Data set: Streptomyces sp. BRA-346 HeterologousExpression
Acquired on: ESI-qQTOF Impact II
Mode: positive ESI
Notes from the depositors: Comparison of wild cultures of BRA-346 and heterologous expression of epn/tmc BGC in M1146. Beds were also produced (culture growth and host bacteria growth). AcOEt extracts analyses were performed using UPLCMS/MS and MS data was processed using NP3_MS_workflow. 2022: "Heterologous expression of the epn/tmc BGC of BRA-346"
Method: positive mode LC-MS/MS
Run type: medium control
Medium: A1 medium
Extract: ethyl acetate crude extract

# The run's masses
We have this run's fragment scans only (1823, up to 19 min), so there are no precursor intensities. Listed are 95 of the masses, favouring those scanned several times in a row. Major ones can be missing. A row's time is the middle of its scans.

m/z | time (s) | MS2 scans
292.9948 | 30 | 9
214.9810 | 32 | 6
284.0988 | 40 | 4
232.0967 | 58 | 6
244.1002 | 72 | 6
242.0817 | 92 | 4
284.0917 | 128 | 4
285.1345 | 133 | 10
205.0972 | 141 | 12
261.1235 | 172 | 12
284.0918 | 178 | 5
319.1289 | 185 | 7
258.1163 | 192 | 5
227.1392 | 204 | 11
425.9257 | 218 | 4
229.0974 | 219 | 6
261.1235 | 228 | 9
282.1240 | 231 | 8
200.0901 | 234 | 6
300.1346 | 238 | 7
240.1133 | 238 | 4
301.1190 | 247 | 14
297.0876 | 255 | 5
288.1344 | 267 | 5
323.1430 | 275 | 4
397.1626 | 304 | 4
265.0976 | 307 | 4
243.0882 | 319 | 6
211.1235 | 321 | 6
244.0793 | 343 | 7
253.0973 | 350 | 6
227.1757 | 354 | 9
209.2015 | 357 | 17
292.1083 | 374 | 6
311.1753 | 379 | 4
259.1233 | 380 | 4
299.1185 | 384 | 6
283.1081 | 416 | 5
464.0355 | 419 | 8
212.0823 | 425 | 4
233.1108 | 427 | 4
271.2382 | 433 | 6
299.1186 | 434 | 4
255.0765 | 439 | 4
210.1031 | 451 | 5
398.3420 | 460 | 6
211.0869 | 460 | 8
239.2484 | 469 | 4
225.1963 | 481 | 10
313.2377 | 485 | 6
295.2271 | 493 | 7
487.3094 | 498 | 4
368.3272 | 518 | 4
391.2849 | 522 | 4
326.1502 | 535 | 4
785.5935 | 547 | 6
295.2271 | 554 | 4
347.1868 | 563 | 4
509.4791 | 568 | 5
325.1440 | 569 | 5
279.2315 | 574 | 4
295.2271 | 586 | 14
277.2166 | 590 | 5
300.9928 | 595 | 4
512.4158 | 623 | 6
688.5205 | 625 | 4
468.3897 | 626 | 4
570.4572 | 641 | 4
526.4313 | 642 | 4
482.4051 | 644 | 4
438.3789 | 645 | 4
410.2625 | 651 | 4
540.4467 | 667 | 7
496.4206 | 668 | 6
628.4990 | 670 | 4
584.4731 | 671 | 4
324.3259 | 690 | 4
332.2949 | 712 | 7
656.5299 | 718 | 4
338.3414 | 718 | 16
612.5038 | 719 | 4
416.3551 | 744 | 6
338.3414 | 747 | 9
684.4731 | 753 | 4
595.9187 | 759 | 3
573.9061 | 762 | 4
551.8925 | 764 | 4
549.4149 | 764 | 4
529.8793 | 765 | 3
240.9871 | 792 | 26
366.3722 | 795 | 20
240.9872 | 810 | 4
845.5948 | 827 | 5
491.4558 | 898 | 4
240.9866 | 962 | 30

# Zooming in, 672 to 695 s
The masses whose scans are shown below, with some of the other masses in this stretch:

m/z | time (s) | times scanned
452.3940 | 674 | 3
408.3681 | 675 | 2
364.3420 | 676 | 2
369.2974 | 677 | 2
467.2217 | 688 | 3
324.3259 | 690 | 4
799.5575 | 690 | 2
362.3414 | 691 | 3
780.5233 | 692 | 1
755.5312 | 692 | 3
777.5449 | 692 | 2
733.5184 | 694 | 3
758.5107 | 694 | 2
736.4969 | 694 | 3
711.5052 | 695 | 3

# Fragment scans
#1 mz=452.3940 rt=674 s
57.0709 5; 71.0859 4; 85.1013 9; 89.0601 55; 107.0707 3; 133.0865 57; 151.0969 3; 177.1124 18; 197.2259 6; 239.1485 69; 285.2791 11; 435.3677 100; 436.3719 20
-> Composition C24H54NO6+; not identified further.

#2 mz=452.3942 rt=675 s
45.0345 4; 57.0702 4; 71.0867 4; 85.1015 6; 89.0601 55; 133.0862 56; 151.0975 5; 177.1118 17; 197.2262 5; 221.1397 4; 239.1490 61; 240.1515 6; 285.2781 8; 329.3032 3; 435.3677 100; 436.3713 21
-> Composition C24H54NO6+; not identified further. (p = 0.99).
Fragment ions: 239.1490 C10H23O6+; 197.2262 C14H29+; 151.0975 C6H15O4+; 85.1015 C6H13+; 45.0345 C2H5O+

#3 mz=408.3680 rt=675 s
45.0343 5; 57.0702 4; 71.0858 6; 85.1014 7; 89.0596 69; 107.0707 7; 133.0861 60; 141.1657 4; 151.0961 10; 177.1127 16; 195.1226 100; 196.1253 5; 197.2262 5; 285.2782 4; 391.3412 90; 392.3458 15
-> [M+NH4]+ of C22H46O5; a weak lead is 2-[2-[2-(2-tetradecoxyethoxy)ethoxy]ethoxy]ethanol, CCCCCCCCCCCCCCOCCOCCOCCOCCO or something close to it. (p = 0.68). Likely class: Organooxygen compounds.
Fragment ions: 195.1226 C8H19O5+; 151.0961 C6H15O4+; 107.0707 C4H11O3+; 85.1014 C6H13+; 71.0858 C5H11+; 57.0702 C4H9+; 45.0343 C2H5O+

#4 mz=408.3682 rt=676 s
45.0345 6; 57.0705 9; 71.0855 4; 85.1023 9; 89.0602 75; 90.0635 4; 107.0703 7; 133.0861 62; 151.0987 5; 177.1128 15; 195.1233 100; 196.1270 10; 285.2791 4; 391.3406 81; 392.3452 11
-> [M+NH4]+ of C22H46O5; a weak lead is 2-[2-[2-(2-tetradecoxyethoxy)ethoxy]ethoxy]ethanol, CCCCCCCCCCCCCCOCCOCCOCCOCCO or something close to it. (p = 0.68).
Fragment ions: 195.1233 C8H19O5+; 107.0703 C4H11O3+; 85.1023 C6H13+; 71.0855 C5H11+; 57.0705 C4H9+; 45.0345 C2H5O+

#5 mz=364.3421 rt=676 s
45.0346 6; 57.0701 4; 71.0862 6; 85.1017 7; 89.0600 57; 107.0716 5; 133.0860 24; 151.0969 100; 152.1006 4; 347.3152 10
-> [M+NH4]+ of C20H42O4; a weak lead is 2-[2-(2-tetradecoxyethoxy)ethoxy]ethanol, CCCCCCCCCCCCCCOCCOCCOCCO or something close to it. (p = 0.60).
Fragment ions: 151.0969 C6H15O4+; 107.0716 C4H11O3+; 85.1017 C6H13+; 71.0862 C5H11+; 45.0346 C2H5O+

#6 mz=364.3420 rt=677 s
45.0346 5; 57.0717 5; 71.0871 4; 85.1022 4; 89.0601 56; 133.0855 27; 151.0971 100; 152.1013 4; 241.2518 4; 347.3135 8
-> [M+NH4]+ of C20H42O4; a weak lead is 2-[2-(2-tetradecoxyethoxy)ethoxy]ethanol, CCCCCCCCCCCCCCOCCOCCOCCO or something close to it. (p = 0.60).
Fragment ions: 151.0971 C6H15O4+; 85.1022 C6H13+; 45.0346 C2H5O+

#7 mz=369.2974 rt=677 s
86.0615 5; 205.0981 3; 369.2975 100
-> Appears at about the same time as scan 5, and together they fit one molecule, C20H42O4, as [M+NH4]+ there and [M+Na]+ here. So this ion is probably C20H42NaO4+.

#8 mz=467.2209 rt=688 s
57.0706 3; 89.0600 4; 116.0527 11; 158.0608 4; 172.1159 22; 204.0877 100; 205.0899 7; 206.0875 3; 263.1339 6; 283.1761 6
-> Tentative formulas, best first: C23H35N2O6S+ 0.23.

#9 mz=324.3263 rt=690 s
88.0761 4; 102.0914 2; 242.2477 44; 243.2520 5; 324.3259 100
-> Composition C21H42NO+; not identified further.

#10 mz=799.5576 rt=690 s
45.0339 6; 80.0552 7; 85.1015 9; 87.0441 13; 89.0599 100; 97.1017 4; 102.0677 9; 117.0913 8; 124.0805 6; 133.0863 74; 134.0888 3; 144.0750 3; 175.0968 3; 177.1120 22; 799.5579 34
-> Small ions: 133.0863 C6H13O3+, 117.0913 C6H13O2+, 89.0599 C4H9O2+, 87.0441 C4H7O2+, 85.1015 C6H13+, 45.0339 C2H5O+. Commonly read as 133.0863 (polyethylene glycol unit), 89.0599 (polyethylene glycol unit), though other structures fit.

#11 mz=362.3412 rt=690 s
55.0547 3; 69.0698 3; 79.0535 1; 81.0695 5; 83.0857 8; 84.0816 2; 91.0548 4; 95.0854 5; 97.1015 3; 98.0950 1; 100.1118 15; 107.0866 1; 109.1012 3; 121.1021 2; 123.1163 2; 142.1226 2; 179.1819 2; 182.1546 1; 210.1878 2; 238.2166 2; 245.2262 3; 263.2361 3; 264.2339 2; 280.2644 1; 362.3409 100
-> Tentative formulas, best first: C24H44NO+ 0.57. If right, neutral C24H43NO, [M+H]+. Under C24H44NO+: fragment formulas: 280.2644 C18H34NO+, 264.2339 C17H30NO+, 238.2166 C15H28NO+, 182.1546 C11H20NO+, 142.1226 C8H16NO+, 121.1021 C9H13+, 109.1012 C8H13+, 107.0866 C8H11+, 100.1118 C6H14N+, 97.1015 C7H13+, 95.0854 C7H11+, 91.0548 C7H7+, 84.0816 C5H10N+, 83.0857 C6H11+, 81.0695 C6H9+, 69.0698 C5H9+, 55.0547 C4H7+.

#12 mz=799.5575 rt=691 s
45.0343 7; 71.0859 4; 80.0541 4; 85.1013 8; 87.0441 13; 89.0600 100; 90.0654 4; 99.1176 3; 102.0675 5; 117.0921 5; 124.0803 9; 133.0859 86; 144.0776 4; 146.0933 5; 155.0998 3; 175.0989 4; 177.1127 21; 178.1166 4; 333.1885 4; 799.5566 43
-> Small ions: 117.0921 C6H13O2+, 89.0600 C4H9O2+, 87.0441 C4H7O2+, 85.1013 C6H13+, 45.0343 C2H5O+. Commonly read as 89.0600 (polyethylene glycol unit), though other structures fit.

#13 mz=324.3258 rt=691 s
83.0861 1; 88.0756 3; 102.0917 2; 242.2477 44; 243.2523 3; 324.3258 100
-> Composition C21H42NO+; not identified further.

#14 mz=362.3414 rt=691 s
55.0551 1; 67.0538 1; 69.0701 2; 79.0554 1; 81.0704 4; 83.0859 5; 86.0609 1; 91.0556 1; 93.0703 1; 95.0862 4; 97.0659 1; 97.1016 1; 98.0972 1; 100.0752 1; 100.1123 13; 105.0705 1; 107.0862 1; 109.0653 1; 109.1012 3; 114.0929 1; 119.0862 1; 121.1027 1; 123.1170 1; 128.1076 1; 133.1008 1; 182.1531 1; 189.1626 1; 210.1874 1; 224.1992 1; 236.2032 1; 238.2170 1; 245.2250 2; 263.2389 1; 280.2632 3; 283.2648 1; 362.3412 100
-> Ion C24H44NO+, likely [M+H]+ of C24H43NO; structure open. (p = 0.72).
Fragment ions: 362.3412 C24H44NO+ precursor; 263.2389 C18H31O+ loss of C6H13N; 238.2170 C15H28NO+; 133.1008 C10H13+; 128.1076 C7H14NO+; 123.1170 C9H15+; 119.0862 C9H11+; 109.1012 C8H13+; 109.0653 C7H9O+; 107.0862 C8H11+; 105.0705 C8H9+; 100.1123 C6H14N+; 100.0752 C5H10NO+; 98.0972 C6H12N+; 97.1016 C7H13+; 97.0659 C6H9O+; 95.0862 C7H11+; 93.0703 C7H9+; 91.0556 C7H7+; 86.0609 C4H8NO+; 83.0859 C6H11+; 81.0704 C6H9+; 79.0554 C6H7+; 69.0701 C5H9+; 67.0538 C5H7+; 55.0551 C4H7+

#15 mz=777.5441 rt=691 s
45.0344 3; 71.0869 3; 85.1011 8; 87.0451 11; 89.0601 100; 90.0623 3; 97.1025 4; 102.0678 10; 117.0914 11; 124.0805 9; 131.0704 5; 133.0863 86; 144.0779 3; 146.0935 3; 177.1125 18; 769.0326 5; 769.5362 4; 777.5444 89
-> Small ions: 133.0863 C6H13O3+, 117.0914 C6H13O2+, 89.0601 C4H9O2+, 87.0451 C4H7O2+, 85.1011 C6H13+. Commonly read as 133.0863 (polyethylene glycol unit), 89.0601 (polyethylene glycol unit), though other structures fit.

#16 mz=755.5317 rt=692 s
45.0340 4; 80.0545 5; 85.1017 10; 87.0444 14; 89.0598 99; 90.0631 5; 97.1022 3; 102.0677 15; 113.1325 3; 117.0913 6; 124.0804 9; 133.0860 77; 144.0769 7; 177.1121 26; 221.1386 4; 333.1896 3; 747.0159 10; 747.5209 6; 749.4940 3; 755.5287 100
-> Small ions: 144.0769 C5H10N3O2+, 117.0913 C6H13O2+, 89.0598 C4H9O2+, 87.0444 C4H7O2+, 85.1017 C6H13+. Commonly read as 89.0598 (polyethylene glycol unit), though other structures fit.

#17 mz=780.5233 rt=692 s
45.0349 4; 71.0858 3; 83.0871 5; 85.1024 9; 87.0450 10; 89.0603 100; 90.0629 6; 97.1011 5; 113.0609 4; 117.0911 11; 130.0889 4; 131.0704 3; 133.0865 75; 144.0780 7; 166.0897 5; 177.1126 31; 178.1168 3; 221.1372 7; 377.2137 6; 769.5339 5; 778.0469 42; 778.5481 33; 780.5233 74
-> Small ions: 133.0865 C6H13O3+, 97.1011 C7H13+, 89.0603 C4H9O2+, 87.0450 C4H7O2+. Commonly read as 133.0865 (polyethylene glycol unit), 89.0603 (polyethylene glycol unit), though other structures fit.

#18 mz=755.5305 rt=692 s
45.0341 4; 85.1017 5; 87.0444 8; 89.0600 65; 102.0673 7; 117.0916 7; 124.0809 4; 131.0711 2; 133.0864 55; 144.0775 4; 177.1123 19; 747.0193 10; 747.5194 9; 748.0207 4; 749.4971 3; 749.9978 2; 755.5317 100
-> Small ions: 144.0775 C5H10N3O2+, 133.0864 C6H13O3+, 117.0916 C6H13O2+, 89.0600 C4H9O2+, 87.0444 C4H7O2+, 85.1017 C6H13+, 45.0341 C2H5O+. Commonly read as 133.0864 (polyethylene glycol unit), 89.0600 (polyethylene glycol unit), though other structures fit.

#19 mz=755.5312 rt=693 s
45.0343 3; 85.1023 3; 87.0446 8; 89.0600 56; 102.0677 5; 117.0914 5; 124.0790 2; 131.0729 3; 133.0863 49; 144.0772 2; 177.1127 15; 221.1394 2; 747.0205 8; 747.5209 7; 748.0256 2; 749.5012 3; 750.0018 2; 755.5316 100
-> Small ions: 133.0863 C6H13O3+, 117.0914 C6H13O2+, 89.0600 C4H9O2+, 87.0446 C4H7O2+. Commonly read as 133.0863 (polyethylene glycol unit), 89.0600 (polyethylene glycol unit), though other structures fit. Tentative formulas, best first: C42H75O11+ 0.48.

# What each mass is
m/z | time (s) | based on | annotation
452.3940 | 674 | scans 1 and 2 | probably C24H54NO6+, in a PEG-type series, so probably a contaminant
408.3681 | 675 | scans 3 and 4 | tentatively 2-[2-[2-(2-tetradecoxyethoxy)ethoxy]ethoxy]ethanol or an isomer, C22H46O5 [M+NH4]+, usually a lab contaminant
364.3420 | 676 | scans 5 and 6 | tentatively 2-[2-(2-tetradecoxyethoxy)ethoxy]ethanol or an isomer, C20H42O4 [M+NH4]+, usually a lab contaminant
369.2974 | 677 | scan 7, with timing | probably [M+Na]+ of the molecule that gives 364.3420 (tentatively 2-[2-(2-tetradecoxyethoxy)ethoxy]ethanol or an isomer), usually a lab contaminant
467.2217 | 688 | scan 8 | unknown
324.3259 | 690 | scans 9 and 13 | probably C21H42NO+
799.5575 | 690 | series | probably a PEG-type polymer or detergent, one of a series 44.026 Da apart in neutral mass
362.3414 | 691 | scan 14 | probably C24H43NO [M+H]+
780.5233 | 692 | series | probably a PEG-type polymer or detergent, one of a series 44.026 Da apart in neutral mass
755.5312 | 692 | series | probably a PEG-type polymer or detergent, one of a series 44.026 Da apart in neutral mass
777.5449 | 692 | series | probably a PEG-type polymer or detergent, one of a series 44.026 Da apart in neutral mass
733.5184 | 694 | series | probably a PEG-type polymer or detergent, one of a series 44.026 Da apart in neutral mass
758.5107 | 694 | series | probably a PEG-type polymer or detergent, one of a series 44.026 Da apart in neutral mass
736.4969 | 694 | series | probably a PEG-type polymer or detergent, one of a series 44.026 Da apart in neutral mass
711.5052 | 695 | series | probably a PEG-type polymer or detergent, one of a series 44.026 Da apart in neutral mass

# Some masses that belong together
- At 676 s, 2 masses probably come from one molecule, tentatively 2-[2-(2-tetradecoxyethoxy)ethoxy]ethanol or an isomer (C20H42O4), usually a lab contaminant: 364.3420 [M+NH4]+ and 369.2974 [M+Na]+.